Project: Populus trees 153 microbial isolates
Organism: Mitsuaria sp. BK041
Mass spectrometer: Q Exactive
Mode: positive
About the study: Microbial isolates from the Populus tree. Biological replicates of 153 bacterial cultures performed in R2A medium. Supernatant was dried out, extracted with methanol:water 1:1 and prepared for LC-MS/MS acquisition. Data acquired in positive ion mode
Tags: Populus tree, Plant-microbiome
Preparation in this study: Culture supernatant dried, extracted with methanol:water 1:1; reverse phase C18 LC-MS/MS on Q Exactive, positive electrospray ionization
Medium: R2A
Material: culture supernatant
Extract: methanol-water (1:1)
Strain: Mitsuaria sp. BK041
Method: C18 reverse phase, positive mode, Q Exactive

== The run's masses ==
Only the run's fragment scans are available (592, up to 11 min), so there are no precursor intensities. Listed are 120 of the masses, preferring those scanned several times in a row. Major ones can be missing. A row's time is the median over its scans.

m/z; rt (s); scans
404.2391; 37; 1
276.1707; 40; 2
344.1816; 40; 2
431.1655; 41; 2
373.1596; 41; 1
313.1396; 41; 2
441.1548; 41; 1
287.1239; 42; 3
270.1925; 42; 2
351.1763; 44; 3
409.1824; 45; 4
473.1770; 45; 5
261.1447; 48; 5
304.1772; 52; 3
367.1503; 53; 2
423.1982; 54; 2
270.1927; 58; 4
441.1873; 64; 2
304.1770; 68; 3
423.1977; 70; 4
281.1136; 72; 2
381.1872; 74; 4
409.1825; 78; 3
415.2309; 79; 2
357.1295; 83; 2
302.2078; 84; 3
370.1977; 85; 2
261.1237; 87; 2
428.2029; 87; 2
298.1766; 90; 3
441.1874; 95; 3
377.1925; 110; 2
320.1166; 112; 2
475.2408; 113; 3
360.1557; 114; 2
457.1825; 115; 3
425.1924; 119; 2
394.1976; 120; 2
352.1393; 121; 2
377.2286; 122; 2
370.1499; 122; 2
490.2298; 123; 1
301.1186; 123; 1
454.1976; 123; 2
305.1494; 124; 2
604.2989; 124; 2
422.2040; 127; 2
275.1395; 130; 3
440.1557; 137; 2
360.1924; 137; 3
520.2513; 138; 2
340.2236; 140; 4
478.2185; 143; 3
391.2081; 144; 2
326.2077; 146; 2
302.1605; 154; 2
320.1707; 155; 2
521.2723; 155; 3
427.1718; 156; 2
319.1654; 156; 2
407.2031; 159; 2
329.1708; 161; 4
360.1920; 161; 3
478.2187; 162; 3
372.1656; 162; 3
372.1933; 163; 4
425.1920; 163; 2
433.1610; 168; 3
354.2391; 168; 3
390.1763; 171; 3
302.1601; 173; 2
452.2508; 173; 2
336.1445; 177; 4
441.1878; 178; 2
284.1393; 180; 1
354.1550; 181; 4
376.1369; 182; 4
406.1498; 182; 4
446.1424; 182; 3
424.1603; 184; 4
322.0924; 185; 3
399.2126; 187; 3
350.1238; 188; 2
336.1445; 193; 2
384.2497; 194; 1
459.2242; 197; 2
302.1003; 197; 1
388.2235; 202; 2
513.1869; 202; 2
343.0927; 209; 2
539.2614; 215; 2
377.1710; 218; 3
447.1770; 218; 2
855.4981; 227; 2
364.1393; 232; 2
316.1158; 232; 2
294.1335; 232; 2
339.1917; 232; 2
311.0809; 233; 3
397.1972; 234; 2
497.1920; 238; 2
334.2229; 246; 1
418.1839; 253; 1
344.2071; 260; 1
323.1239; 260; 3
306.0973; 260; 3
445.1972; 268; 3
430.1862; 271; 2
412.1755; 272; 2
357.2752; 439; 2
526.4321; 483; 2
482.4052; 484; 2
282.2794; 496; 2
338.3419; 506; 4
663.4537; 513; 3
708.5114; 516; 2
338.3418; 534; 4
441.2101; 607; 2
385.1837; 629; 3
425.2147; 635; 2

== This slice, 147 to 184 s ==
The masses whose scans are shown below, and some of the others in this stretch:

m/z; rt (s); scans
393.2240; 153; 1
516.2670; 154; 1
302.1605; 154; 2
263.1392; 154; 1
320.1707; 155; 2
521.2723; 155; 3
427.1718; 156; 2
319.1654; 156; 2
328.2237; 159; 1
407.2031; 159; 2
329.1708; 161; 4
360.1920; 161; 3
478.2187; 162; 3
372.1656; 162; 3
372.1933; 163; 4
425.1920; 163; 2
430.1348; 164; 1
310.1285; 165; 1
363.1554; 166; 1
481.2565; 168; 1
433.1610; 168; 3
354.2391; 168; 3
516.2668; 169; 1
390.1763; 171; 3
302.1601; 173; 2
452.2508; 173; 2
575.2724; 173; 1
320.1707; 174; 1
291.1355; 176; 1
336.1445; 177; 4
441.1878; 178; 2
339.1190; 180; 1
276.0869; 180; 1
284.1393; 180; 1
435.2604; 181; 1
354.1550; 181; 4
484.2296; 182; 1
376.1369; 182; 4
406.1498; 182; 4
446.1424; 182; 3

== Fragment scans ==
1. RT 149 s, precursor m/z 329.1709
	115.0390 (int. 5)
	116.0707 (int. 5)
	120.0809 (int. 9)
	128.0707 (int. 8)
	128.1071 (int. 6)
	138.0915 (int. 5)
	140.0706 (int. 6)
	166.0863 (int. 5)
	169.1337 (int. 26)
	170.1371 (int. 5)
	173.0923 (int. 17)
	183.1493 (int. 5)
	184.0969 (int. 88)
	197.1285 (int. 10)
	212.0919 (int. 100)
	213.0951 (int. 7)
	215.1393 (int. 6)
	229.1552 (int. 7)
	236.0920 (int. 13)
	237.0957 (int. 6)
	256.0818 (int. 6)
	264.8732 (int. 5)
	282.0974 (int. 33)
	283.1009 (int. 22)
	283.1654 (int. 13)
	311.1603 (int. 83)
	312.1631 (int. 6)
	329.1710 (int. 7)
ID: C15H25N2O6+; most likely C15H24N2O6 as [M+H]+. No structure assigned. Likely class: Carboxylic acids and derivatives.
Possible structures for C15H24N2O6 [M+H]+ (probability):
CC(C)C(NC(=O)C1CCCN1C(=O)CCCC(=O)O)C(=O)O (in silico) (0.21)
other (0.79)
Peaks:
115.0390 C5H7O3+
116.0707 C5H10NO2+
128.0707 C6H10NO2+
128.1071 C7H14NO+
138.0915 C8H12NO+
140.0706 C7H10NO2+
166.0863 C9H12NO2+
169.1337 C9H17N2O+
173.0923 C7H13N2O3+
183.1493 C10H19N2O+
184.0969 C9H14NO3+
197.1285 C10H17N2O2+
212.0919 C10H14NO4+
215.1393 C10H19N2O3+
229.1552 C11H21N2O3+
236.0920 C12H14NO4+
256.0818 C11H14NO6+ loss of C4H11N
283.1654 C14H23N2O4+ loss of CH2O2
311.1603 C15H23N2O5+ loss of H2O
329.1710 precursor

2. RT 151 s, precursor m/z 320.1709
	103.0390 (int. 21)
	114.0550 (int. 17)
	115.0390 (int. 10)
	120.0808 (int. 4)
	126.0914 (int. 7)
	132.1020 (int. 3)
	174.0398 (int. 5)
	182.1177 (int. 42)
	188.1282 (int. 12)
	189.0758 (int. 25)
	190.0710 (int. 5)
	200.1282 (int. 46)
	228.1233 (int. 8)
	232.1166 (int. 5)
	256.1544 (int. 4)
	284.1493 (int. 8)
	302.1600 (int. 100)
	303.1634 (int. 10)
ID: C14H26NO7+; most likely C14H25NO7 as [M+H]+. No structure assigned. Likely class: Carboxylic acids and derivatives.
Peaks:
103.0390 C4H7O3+
114.0550 C5H8NO2+
115.0390 C5H7O3+
126.0914 C7H12NO+
174.0398 C6H8NO5+
182.1177 C10H16NO2+
188.1282 C9H18NO3+
189.0758 C8H13O5+
190.0710 C7H12NO5+
200.1282 C10H18NO3+
228.1233 C11H18NO4+ loss of C3H8O3
256.1544 C13H22NO4+ loss of CH2O2 + H2O
284.1493 C14H22NO5+ loss of 2 H2O
302.1600 C14H24NO6+ loss of H2O

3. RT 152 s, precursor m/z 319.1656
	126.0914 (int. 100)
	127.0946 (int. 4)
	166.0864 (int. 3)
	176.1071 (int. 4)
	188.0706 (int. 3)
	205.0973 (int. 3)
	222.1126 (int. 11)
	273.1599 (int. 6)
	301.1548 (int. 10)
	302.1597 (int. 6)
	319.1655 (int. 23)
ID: C17H23N2O4+; most likely C17H22N2O4 as [M+H]+. No structure assigned.
Peaks:
126.0914 C7H12NO+
176.1071 C11H14NO+
222.1126 C12H16NO3+ loss of C5H7NO
273.1599 C16H21N2O2+ loss of CH2O2
301.1548 C17H21N2O3+ loss of H2O
319.1655 precursor

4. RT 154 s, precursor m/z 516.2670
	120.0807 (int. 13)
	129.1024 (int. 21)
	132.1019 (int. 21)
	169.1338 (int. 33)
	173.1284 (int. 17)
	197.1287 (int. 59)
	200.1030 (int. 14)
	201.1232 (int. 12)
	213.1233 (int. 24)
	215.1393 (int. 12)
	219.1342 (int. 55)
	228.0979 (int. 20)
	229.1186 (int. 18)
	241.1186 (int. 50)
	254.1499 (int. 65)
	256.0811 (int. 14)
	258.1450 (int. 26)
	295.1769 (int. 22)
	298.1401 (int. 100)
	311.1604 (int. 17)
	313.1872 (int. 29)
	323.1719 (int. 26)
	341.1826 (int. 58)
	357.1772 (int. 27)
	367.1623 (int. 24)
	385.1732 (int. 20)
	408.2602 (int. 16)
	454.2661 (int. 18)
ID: C22H38N5O9+; most likely C22H37N5O9 as [M+H]+. No structure assigned.
Peaks:
129.1024 C6H13N2O+
132.1019 C6H14NO2+
169.1338 C9H17N2O+
173.1284 C8H17N2O2+
197.1287 C10H17N2O2+
200.1030 C8H14N3O3+
201.1232 C9H17N2O3+
213.1233 C10H17N2O3+
215.1393 C10H19N2O3+
219.1342 C9H19N2O4+
228.0979 C9H14N3O4+
229.1186 C10H17N2O4+
241.1186 C11H17N2O4+
254.1499 C12H20N3O3+
256.0811 C11H14NO6+
258.1450 C11H20N3O4+
295.1769 C14H23N4O3+
298.1401 C13H20N3O5+
311.1604 C15H23N2O5+
313.1872 C14H25N4O4+
323.1719 C15H23N4O4+
341.1826 C15H25N4O5+
357.1772 C15H25N4O6+
367.1623 C16H23N4O6+
385.1732 C16H25N4O7+
454.2661 C21H36N5O6+ loss of CH2O3

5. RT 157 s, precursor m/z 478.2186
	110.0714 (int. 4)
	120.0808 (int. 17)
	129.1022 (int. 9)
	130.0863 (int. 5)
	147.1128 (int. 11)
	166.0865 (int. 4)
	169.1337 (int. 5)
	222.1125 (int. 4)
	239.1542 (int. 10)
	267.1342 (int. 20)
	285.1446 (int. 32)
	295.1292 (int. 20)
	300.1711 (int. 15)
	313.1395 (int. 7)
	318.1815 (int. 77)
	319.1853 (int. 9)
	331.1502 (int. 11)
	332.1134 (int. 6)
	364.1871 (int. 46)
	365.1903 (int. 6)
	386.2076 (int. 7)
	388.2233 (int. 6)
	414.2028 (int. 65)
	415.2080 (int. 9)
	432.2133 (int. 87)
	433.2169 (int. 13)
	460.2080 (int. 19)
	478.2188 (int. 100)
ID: C23H32N3O8+; most likely C23H31N3O8 as [M+H]+. No structure assigned.
Peaks:
110.0714 C5H8N3+
129.1022 C6H13N2O+
130.0863 C6H12NO2+
147.1128 C6H15N2O2+
166.0865 C9H12NO2+
169.1337 C9H17N2O+
222.1125 C12H16NO3+
239.1542 C16H19N2+
267.1342 C13H19N2O4+
285.1446 C13H21N2O5+
295.1292 C14H19N2O5+
300.1711 C17H22N3O2+
313.1395 C14H21N2O6+
318.1815 C17H24N3O3+
331.1502 C14H23N2O7+
332.1134 C17H18NO6+
364.1871 C18H26N3O5+
386.2076 C21H28N3O4+ loss of C2H4O4
388.2233 C21H30N3O4+ loss of C2H2O4
414.2028 C22H28N3O5+ loss of CH2O2 + H2O
432.2133 C22H30N3O6+ loss of CH2O2
460.2080 C23H30N3O7+ loss of H2O
478.2188 precursor

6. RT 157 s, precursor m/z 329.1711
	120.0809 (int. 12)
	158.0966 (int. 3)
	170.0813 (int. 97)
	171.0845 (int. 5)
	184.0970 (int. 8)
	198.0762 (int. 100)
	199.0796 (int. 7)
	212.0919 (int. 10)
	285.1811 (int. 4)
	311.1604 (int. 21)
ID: C15H25N2O6+; most likely C15H24N2O6 as [M+H]+. No structure assigned.
Possible structures for C15H24N2O6 [M+H]+ (probability):
CCC(C)C(NC(=O)C1CCCN1C(=O)CCC(=O)O)C(=O)O (in silico) (0.14)
CC(C)CC(NC(=O)C1CCCN1C(=O)CCC(=O)O)C(=O)O (in silico) (0.06)
other (0.80)
Peaks:
170.0813 C8H12NO3+
184.0970 C9H14NO3+
198.0762 C9H12NO4+
212.0919 C10H14NO4+
311.1604 C15H23N2O5+ loss of H2O

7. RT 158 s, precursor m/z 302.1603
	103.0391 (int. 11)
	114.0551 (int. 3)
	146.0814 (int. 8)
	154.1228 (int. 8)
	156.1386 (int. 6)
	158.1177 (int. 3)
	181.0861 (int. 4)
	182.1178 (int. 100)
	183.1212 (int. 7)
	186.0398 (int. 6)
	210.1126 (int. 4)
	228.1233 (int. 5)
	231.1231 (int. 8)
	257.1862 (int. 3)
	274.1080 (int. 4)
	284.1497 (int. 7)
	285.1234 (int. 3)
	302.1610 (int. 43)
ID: Appears at about the same time as scan 2, and the two masses fit one molecule, C14H25NO7, as [M+H]+ there and [M+H-H2O]+ here. The ion is then C14H24NO6+.
Peaks:
103.0391 C4H7O3+
146.0814 C6H12NO3+
154.1228 C9H16NO+
156.1386 C9H18NO+
182.1178 C10H16NO2+
186.0398 C7H8NO5+
228.1233 C11H18NO4+ loss of C3H6O2
231.1231 C11H19O5+ loss of C3H5NO
284.1497 C14H22NO5+ loss of H2O
302.1610 precursor

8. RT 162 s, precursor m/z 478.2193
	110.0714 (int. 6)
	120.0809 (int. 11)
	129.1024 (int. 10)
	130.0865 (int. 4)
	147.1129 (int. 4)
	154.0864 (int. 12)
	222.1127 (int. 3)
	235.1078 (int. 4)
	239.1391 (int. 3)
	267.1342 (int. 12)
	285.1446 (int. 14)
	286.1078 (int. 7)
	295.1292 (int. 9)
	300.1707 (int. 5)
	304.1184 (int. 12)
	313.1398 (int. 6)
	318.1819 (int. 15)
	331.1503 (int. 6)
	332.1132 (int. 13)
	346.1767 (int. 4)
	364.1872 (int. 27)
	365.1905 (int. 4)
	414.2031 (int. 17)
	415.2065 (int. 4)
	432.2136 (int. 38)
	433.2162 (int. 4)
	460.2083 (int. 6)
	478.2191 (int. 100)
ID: C23H32N3O8+; most likely C23H31N3O8 as [M+H]+. No structure assigned.
Peaks:
110.0714 C5H8N3+
129.1024 C6H13N2O+
130.0865 C6H12NO2+
147.1129 C6H15N2O2+
154.0864 C8H12NO2+
222.1127 C12H16NO3+
235.1078 C12H15N2O3+
239.1391 C12H19N2O3+
267.1342 C13H19N2O4+
285.1446 C13H21N2O5+
286.1078 C16H16NO4+
295.1292 C14H19N2O5+
300.1707 C17H22N3O2+
304.1184 C16H18NO5+
313.1398 C14H21N2O6+
318.1819 C17H24N3O3+
331.1503 C14H23N2O7+
332.1132 C17H18NO6+
346.1767 C18H24N3O4+
364.1872 C18H26N3O5+
414.2031 C22H28N3O5+ loss of CH2O2 + H2O
432.2136 C22H30N3O6+ loss of CH2O2
460.2083 C23H30N3O7+ loss of H2O
478.2191 precursor

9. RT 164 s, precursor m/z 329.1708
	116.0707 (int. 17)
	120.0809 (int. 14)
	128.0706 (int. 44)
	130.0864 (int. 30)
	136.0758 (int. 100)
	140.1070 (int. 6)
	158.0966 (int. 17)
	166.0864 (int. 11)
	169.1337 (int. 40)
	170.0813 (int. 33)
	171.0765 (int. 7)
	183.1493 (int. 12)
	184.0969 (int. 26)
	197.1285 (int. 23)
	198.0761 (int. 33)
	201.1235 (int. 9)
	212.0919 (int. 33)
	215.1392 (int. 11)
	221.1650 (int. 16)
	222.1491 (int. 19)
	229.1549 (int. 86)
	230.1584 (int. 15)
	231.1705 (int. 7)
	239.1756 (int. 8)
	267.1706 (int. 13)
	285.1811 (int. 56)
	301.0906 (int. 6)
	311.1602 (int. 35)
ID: C15H25N2O6+; most likely C15H24N2O6 as [M+H]+. No structure assigned.
Peaks:
116.0707 C5H10NO2+
128.0706 C6H10NO2+
130.0864 C6H12NO2+
136.0758 C8H10NO+
140.1070 C8H14NO+
158.0966 C11H12N+
166.0864 C9H12NO2+
169.1337 C9H17N2O+
170.0813 C8H12NO3+
171.0765 C7H11N2O3+
183.1493 C10H19N2O+
184.0969 C9H14NO3+
197.1285 C10H17N2O2+
198.0761 C9H12NO4+
201.1235 C9H17N2O3+
212.0919 C10H14NO4+
215.1392 C10H19N2O3+
221.1650 C13H21N2O+
222.1491 C13H20NO2+
229.1549 C11H21N2O3+
231.1705 C11H23N2O3+ loss of C4H2O3
239.1756 C13H23N2O2+ loss of C2H2O4
267.1706 C14H23N2O3+ loss of CH2O3
285.1811 C14H25N2O4+ loss of CO2
311.1602 C15H23N2O5+ loss of H2O

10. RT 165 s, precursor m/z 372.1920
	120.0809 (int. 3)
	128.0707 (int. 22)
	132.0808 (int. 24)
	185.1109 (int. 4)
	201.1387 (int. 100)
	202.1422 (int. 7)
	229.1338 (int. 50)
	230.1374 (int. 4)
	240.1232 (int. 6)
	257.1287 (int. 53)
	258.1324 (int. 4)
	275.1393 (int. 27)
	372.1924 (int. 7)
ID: C20H26N3O4+; most likely C20H25N3O4 as [M+H]+. No structure assigned. Likely class: Carboxylic acids and derivatives.
Peaks:
128.0707 C6H10NO2+
132.0808 C9H10N+
201.1387 C13H17N2+
229.1338 C14H17N2O+
240.1232 C12H18NO4+
257.1287 C15H17N2O2+
275.1393 C15H19N2O3+ loss of C5H7NO
372.1924 precursor

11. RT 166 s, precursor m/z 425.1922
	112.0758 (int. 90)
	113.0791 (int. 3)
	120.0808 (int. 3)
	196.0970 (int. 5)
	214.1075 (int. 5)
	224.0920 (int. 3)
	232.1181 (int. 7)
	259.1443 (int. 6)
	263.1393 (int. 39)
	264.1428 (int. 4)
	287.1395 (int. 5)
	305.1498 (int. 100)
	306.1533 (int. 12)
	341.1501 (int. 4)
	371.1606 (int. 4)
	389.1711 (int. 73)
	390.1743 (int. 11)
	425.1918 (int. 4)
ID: C20H29N2O8+; most likely C20H28N2O8 as [M+H]+. No structure assigned. Likely class: Carboxylic acids and derivatives.
Peaks:
112.0758 C6H10NO+
196.0970 C10H14NO3+
214.1075 C10H16NO4+
232.1181 C10H18NO5+
259.1443 C15H19N2O2+
263.1393 C14H19N2O3+
287.1395 C16H19N2O3+
305.1498 C16H21N2O4+
389.1711 C20H25N2O6+ loss of 2 H2O
425.1918 precursor

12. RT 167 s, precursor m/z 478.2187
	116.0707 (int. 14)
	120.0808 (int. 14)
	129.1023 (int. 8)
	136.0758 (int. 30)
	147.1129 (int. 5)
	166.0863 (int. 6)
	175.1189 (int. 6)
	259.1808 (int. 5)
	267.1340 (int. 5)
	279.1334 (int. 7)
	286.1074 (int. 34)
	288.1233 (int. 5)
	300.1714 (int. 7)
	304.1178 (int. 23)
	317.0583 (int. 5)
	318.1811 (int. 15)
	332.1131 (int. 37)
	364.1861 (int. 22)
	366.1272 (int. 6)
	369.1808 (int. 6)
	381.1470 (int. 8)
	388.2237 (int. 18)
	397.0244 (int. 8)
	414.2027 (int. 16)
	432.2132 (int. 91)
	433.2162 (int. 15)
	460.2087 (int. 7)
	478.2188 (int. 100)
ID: C23H32N3O8+; most likely C23H31N3O8 as [M+H]+. No structure assigned. Likely class: Carboxylic acids and derivatives.
Peaks:
116.0707 C5H10NO2+
129.1023 C6H13N2O+
136.0758 C8H10NO+
147.1129 C6H15N2O2+
166.0863 C9H12NO2+
259.1808 C16H23N2O+
267.1340 C13H19N2O4+
279.1334 C14H19N2O4+
286.1074 C16H16NO4+
288.1233 C16H18NO4+
300.1714 C17H22N3O2+
304.1178 C16H18NO5+
318.1811 C17H24N3O3+
332.1131 C17H18NO6+
364.1861 C18H26N3O5+
369.1808 C21H25N2O4+
388.2237 C21H30N3O4+ loss of C2H2O4
414.2027 C22H28N3O5+ loss of CH2O2 + H2O
432.2132 C22H30N3O6+ loss of CH2O2
460.2087 C23H30N3O7+ loss of H2O
478.2188 precursor

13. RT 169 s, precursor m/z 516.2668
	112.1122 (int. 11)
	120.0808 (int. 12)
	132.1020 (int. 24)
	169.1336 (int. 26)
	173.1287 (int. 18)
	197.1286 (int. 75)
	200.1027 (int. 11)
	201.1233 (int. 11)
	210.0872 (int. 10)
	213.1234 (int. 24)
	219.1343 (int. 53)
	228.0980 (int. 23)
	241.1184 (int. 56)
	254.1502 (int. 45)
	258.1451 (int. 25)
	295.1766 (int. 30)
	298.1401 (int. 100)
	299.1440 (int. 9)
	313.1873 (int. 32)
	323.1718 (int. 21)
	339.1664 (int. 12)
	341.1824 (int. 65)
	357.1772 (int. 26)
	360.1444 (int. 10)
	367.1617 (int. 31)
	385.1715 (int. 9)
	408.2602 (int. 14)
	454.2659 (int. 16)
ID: C22H38N5O9+; most likely C22H37N5O9 as [M+H]+. No structure assigned.
Peaks:
112.1122 C7H14N+
132.1020 C6H14NO2+
169.1336 C9H17N2O+
173.1287 C8H17N2O2+
197.1286 C10H17N2O2+
200.1027 C8H14N3O3+
201.1233 C9H17N2O3+
210.0872 C9H12N3O3+
213.1234 C10H17N2O3+
219.1343 C9H19N2O4+
228.0980 C9H14N3O4+
241.1184 C11H17N2O4+
254.1502 C12H20N3O3+
258.1451 C11H20N3O4+
295.1766 C14H23N4O3+
298.1401 C13H20N3O5+
313.1873 C14H25N4O4+
323.1718 C15H23N4O4+
341.1824 C15H25N4O5+
357.1772 C15H25N4O6+
360.1444 C19H22NO6+
367.1617 C16H23N4O6+
385.1715 C16H25N4O7+
454.2659 C21H36N5O6+ loss of CH2O3

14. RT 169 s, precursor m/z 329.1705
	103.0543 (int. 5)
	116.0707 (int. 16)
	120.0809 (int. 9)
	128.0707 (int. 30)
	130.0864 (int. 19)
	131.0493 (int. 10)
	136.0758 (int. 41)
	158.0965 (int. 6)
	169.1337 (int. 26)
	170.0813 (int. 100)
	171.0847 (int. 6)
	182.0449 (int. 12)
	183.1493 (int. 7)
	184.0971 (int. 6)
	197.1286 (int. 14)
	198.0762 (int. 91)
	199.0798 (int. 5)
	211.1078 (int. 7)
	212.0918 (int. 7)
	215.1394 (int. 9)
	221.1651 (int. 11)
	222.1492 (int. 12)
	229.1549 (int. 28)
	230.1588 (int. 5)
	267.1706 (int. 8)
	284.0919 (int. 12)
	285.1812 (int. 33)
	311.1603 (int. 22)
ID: C15H25N2O6+; most likely C15H24N2O6 as [M+H]+. No structure assigned.
Peaks:
103.0543 C8H7+
116.0707 C5H10NO2+
128.0707 C6H10NO2+
130.0864 C6H12NO2+
131.0493 C9H7O+
136.0758 C8H10NO+
158.0965 C11H12N+
169.1337 C9H17N2O+
170.0813 C8H12NO3+
182.0449 C8H8NO4+
183.1493 C10H19N2O+
184.0971 C9H14NO3+
197.1286 C10H17N2O2+
198.0762 C9H12NO4+
211.1078 C10H15N2O3+
212.0918 C10H14NO4+
215.1394 C10H19N2O3+
221.1651 C13H21N2O+
222.1492 C13H20NO2+
229.1549 C11H21N2O3+
267.1706 C14H23N2O3+ loss of CH2O3
285.1812 C14H25N2O4+ loss of CO2
311.1603 C15H23N2O5+ loss of H2O

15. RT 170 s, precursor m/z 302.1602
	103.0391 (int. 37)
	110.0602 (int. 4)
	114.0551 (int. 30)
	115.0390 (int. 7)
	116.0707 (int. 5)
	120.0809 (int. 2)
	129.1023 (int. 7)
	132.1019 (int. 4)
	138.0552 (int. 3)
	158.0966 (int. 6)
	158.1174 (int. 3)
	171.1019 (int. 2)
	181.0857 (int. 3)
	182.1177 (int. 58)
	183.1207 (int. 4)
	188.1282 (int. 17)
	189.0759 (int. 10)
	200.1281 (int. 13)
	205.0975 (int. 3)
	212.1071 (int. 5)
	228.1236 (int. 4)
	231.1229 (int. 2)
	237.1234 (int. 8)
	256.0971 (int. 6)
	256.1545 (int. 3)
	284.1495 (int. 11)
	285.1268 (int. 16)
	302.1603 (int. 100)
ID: The ion is C14H24NO6+.
Peaks:
103.0391 C4H7O3+
110.0602 C6H8NO+
114.0551 C5H8NO2+
115.0390 C5H7O3+
116.0707 C5H10NO2+
132.1019 C6H14NO2+
138.0552 C7H8NO2+
158.0966 C11H12N+
158.1174 C8H16NO2+
171.1019 C9H15O3+
181.0857 C10H13O3+
182.1177 C10H16NO2+
188.1282 C9H18NO3+
189.0759 C8H13O5+
200.1281 C10H18NO3+
212.1071 C14H14NO+
228.1236 C11H18NO4+ loss of C3H6O2
256.1545 C13H22NO4+ loss of CH2O2
284.1495 C14H22NO5+ loss of H2O
302.1603 precursor

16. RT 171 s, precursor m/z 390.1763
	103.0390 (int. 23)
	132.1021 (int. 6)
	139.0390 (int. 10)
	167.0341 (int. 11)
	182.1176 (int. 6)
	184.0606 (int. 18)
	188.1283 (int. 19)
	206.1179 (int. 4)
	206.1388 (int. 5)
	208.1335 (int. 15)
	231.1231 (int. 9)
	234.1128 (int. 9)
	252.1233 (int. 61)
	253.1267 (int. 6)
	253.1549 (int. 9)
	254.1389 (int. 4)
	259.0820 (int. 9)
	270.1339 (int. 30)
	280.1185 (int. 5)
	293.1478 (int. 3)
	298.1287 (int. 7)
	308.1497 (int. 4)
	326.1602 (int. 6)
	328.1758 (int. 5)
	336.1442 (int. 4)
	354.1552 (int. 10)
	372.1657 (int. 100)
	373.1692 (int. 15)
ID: The ion is C17H28NO9+.
Peaks:
103.0390 C4H7O3+
132.1021 C6H14NO2+
139.0390 C7H7O3+
167.0341 C8H7O4+
182.1176 C10H16NO2+
184.0606 C8H10NO4+
188.1283 C9H18NO3+
206.1388 C9H20NO4+
208.1335 C12H18NO2+
231.1231 C11H19O5+
252.1233 C13H18NO4+
254.1389 C13H20NO4+
259.0820 C11H15O7+
270.1339 C13H20NO5+
280.1185 C14H18NO5+
298.1287 C14H20NO6+ loss of C3H8O3
308.1497 C16H22NO5+
326.1602 C16H24NO6+ loss of CH2O2 + H2O
328.1758 C16H26NO6+ loss of CH2O3
336.1442 C17H22NO6+ loss of 3 H2O
354.1552 C17H24NO7+ loss of 2 H2O
372.1657 C17H26NO8+ loss of H2O

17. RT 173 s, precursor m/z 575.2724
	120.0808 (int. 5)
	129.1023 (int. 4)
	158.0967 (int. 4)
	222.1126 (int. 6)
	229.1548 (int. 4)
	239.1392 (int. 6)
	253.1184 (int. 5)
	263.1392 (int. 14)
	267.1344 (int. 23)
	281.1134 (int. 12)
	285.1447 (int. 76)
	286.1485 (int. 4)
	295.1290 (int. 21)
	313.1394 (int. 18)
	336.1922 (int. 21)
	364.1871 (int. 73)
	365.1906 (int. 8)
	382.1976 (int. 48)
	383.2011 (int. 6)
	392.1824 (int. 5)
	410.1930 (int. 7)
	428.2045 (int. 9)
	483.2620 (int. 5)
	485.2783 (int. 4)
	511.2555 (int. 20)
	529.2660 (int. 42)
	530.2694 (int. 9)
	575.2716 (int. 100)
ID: Ion formula probably C28H39N4O9+.
Peaks:
129.1023 C6H13N2O+
158.0967 C11H12N+
222.1126 C12H16NO3+
229.1548 C11H21N2O3+
239.1392 C12H19N2O3+
253.1184 C12H17N2O4+
263.1392 C14H19N2O3+
267.1344 C13H19N2O4+
281.1134 C13H17N2O5+
285.1447 C13H21N2O5+
295.1290 C14H19N2O5+
313.1394 C14H21N2O6+
336.1922 C17H26N3O4+
364.1871 C18H26N3O5+
382.1976 C18H28N3O6+
392.1824 C19H26N3O6+
410.1930 C19H28N3O7+
483.2620 C26H35N4O5+ loss of C2H4O4
511.2555 C27H35N4O6+ loss of CH2O2 + H2O
529.2660 C27H37N4O7+ loss of CH2O2
575.2716 precursor

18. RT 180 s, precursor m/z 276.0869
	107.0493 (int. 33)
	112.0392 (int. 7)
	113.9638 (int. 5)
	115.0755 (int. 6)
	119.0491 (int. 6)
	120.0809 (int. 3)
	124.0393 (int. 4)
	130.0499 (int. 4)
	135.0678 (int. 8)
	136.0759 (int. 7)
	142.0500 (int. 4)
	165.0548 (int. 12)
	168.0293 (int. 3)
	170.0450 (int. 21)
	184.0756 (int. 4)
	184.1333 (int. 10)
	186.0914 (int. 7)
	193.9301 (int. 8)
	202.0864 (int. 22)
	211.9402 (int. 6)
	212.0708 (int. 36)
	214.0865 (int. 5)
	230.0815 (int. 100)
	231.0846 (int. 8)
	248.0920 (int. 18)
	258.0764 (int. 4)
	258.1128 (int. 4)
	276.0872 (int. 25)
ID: The ion is C14H14NO5+.
Peaks:
107.0493 C7H7O+
112.0392 C5H6NO2+
119.0491 C8H7O+
136.0759 C8H10NO+
165.0548 C9H9O3+
170.0450 C7H8NO4+
186.0914 C12H12NO+ loss of C2H2O4
202.0864 C12H12NO2+ loss of C2H2O3
212.0708 C13H10NO2+ loss of CH2O2 + H2O
214.0865 C13H12NO2+ loss of CH2O3
230.0815 C13H12NO3+ loss of CH2O2
248.0920 C13H14NO4+ loss of CO
276.0872 precursor

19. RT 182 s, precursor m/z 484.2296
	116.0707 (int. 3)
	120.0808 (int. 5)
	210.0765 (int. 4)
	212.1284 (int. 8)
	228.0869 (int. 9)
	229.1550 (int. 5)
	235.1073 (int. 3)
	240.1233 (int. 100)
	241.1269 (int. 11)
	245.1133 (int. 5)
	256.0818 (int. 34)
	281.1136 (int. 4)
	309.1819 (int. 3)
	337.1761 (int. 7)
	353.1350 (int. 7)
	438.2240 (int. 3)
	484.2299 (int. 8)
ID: C22H34N3O9+; most likely C22H33N3O9 as [M+H]+. No structure assigned.
Peaks:
212.1284 C11H18NO3+
228.0869 C10H14NO5+
229.1550 C11H21N2O3+
240.1233 C12H18NO4+
245.1133 C10H17N2O5+
256.0818 C11H14NO6+
281.1136 C13H17N2O5+
337.1761 C17H25N2O5+
353.1350 C16H21N2O7+
484.2299 precursor

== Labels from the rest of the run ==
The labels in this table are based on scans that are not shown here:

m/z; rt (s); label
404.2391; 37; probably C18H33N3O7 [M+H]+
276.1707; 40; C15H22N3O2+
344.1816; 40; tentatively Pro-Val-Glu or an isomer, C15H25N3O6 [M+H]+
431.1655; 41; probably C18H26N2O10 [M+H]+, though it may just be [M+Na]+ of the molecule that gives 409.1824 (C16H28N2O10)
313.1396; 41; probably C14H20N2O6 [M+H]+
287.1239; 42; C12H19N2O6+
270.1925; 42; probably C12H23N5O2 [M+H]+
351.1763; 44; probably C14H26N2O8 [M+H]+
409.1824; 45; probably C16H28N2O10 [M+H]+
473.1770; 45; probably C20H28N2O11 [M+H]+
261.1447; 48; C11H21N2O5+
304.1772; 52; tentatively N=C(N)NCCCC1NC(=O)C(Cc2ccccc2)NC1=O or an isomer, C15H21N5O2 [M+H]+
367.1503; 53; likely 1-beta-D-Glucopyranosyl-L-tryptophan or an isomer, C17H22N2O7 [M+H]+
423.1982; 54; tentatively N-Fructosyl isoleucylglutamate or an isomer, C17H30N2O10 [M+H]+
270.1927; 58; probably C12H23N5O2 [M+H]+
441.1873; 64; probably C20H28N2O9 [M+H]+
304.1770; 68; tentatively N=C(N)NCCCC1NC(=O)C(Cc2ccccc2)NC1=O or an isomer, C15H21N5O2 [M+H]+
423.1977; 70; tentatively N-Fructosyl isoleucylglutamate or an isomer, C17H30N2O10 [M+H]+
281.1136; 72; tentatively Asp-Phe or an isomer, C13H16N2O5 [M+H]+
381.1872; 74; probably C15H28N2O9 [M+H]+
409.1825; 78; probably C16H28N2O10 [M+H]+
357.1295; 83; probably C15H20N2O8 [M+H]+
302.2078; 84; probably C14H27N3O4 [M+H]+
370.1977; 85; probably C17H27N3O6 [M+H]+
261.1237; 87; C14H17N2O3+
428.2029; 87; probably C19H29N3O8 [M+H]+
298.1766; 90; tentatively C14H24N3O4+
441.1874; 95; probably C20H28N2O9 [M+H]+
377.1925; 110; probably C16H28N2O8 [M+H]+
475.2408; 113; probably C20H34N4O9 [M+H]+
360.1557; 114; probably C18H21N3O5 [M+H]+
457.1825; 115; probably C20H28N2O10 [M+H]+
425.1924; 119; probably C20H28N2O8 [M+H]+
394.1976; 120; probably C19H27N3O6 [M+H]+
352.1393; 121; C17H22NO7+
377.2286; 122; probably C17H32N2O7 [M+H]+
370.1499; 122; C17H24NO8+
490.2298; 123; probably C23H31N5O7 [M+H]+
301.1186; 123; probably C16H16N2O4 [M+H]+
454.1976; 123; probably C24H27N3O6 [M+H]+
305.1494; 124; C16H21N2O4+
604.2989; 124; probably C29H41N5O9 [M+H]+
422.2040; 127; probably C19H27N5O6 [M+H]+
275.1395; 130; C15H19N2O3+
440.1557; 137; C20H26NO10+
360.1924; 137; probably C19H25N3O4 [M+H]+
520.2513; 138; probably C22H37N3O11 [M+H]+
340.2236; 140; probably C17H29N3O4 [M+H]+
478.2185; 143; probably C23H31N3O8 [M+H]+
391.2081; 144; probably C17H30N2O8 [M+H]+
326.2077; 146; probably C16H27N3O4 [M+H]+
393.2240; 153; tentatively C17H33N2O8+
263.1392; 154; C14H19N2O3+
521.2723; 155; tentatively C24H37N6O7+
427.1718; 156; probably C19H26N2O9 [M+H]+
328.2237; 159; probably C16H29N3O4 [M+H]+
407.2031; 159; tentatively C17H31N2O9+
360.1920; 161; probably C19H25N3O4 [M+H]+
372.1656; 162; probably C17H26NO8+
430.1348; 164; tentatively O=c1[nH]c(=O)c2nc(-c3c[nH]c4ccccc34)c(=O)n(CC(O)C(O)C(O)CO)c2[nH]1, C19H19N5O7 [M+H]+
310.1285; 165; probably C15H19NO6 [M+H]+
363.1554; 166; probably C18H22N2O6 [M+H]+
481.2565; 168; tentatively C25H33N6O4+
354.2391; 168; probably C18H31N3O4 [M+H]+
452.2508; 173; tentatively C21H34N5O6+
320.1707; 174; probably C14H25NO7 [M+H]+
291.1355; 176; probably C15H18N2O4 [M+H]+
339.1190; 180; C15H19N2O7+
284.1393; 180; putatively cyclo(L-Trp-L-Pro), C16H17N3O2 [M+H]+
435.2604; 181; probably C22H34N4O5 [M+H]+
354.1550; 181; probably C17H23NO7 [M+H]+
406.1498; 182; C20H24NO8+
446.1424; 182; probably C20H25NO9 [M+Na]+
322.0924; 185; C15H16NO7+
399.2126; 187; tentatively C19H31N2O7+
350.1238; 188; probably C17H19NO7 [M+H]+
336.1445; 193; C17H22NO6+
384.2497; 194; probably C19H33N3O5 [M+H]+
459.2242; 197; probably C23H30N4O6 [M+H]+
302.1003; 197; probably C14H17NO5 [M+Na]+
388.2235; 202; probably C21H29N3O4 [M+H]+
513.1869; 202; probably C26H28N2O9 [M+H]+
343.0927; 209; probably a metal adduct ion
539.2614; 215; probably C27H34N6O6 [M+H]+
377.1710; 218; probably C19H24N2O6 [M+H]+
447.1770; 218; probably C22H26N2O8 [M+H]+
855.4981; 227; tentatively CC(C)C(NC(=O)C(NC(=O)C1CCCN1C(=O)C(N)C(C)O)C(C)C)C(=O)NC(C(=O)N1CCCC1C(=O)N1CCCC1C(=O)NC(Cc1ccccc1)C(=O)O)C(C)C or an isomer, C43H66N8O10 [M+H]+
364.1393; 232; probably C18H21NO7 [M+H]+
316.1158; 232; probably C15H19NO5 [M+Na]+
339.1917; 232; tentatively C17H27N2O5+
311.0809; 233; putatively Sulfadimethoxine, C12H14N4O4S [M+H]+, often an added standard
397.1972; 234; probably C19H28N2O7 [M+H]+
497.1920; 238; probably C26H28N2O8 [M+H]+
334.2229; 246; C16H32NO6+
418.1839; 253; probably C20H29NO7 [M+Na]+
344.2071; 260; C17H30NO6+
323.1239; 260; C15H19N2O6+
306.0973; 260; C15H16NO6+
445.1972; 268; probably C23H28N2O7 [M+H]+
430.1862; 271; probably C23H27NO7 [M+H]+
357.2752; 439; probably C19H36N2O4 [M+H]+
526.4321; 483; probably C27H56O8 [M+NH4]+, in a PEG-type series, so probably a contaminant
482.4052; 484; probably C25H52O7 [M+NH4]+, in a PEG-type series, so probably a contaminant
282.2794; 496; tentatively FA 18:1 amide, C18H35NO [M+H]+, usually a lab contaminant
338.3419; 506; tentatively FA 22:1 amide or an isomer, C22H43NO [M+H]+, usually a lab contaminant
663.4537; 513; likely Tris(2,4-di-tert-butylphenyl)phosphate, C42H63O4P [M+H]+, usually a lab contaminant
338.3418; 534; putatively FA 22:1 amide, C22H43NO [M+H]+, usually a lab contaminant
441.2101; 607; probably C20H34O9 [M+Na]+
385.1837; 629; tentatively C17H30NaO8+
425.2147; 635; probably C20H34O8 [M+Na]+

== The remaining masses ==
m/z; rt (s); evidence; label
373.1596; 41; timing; probably [M+Na]+ of the molecule that gives 351.1763 (C14H26N2O8)
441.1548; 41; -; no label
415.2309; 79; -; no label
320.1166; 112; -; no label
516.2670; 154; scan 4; probably C22H37N5O9 [M+H]+
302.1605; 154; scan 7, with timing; probably [M+H-H2O]+ of the molecule that gives 320.1707 (C14H25NO7)
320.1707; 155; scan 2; probably C14H25NO7 [M+H]+
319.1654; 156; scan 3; probably C17H22N2O4 [M+H]+
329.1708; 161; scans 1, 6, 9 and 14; probably C15H24N2O6 [M+H]+
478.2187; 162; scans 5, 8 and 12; probably C23H31N3O8 [M+H]+
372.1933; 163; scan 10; probably C20H25N3O4 [M+H]+
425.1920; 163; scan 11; probably C20H28N2O8 [M+H]+
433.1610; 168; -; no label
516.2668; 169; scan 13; probably C22H37N5O9 [M+H]+
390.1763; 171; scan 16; C17H28NO9+
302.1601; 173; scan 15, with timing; probably [M+H-H2O]+ of the molecule that gives 320.1707 (C14H25NO7)
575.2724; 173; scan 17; tentatively C28H39N4O9+
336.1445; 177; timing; probably [M+H-H2O]+ of the molecule that gives 354.1550 (C17H23NO7)
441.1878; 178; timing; probably [M+NH4]+ of the molecule that gives 446.1424 (C20H25NO9)
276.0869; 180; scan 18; C14H14NO5+
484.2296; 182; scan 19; probably C22H33N3O9 [M+H]+
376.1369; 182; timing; probably [M+Na]+ of the molecule that gives 354.1550 (C17H23NO7)
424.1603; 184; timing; probably [M+H]+ of the molecule that gives 446.1424 (C20H25NO9)
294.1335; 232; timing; probably [M+H]+ of the molecule that gives 316.1158 (C15H19NO5)
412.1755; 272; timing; probably [M+H-H2O]+ of the molecule that gives 430.1862 (C23H27NO7)
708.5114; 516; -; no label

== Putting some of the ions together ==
- At 44 s, 2 masses probably come from one molecule, C14H26N2O8: 351.1763 [M+H]+ and 373.1596 [M+Na]+.
- At 155 s, 2 masses probably come from one molecule, C14H25NO7: 320.1707 [M+H]+ and 302.1605 [M+H-H2O]+.
- At 174 s, 2 masses probably come from one molecule, C14H25NO7: 320.1707 [M+H]+ and 302.1601 [M+H-H2O]+.
- At 181 s, 3 masses probably come from one molecule, C17H23NO7: 354.1550 [M+H]+, 376.1369 [M+Na]+ and 336.1445 [M+H-H2O]+.
- At 182 s, 3 masses probably come from one molecule, C20H25NO9: 446.1424 [M+Na]+, 424.1603 [M+H]+ and 441.1878 [M+NH4]+.
- At 232 s, 2 masses probably come from one molecule, C15H19NO5: 316.1158 [M+Na]+ and 294.1335 [M+H]+.
- At 271 s, 2 masses probably come from one molecule, C23H27NO7: 430.1862 [M+H]+ and 412.1755 [M+H-H2O]+.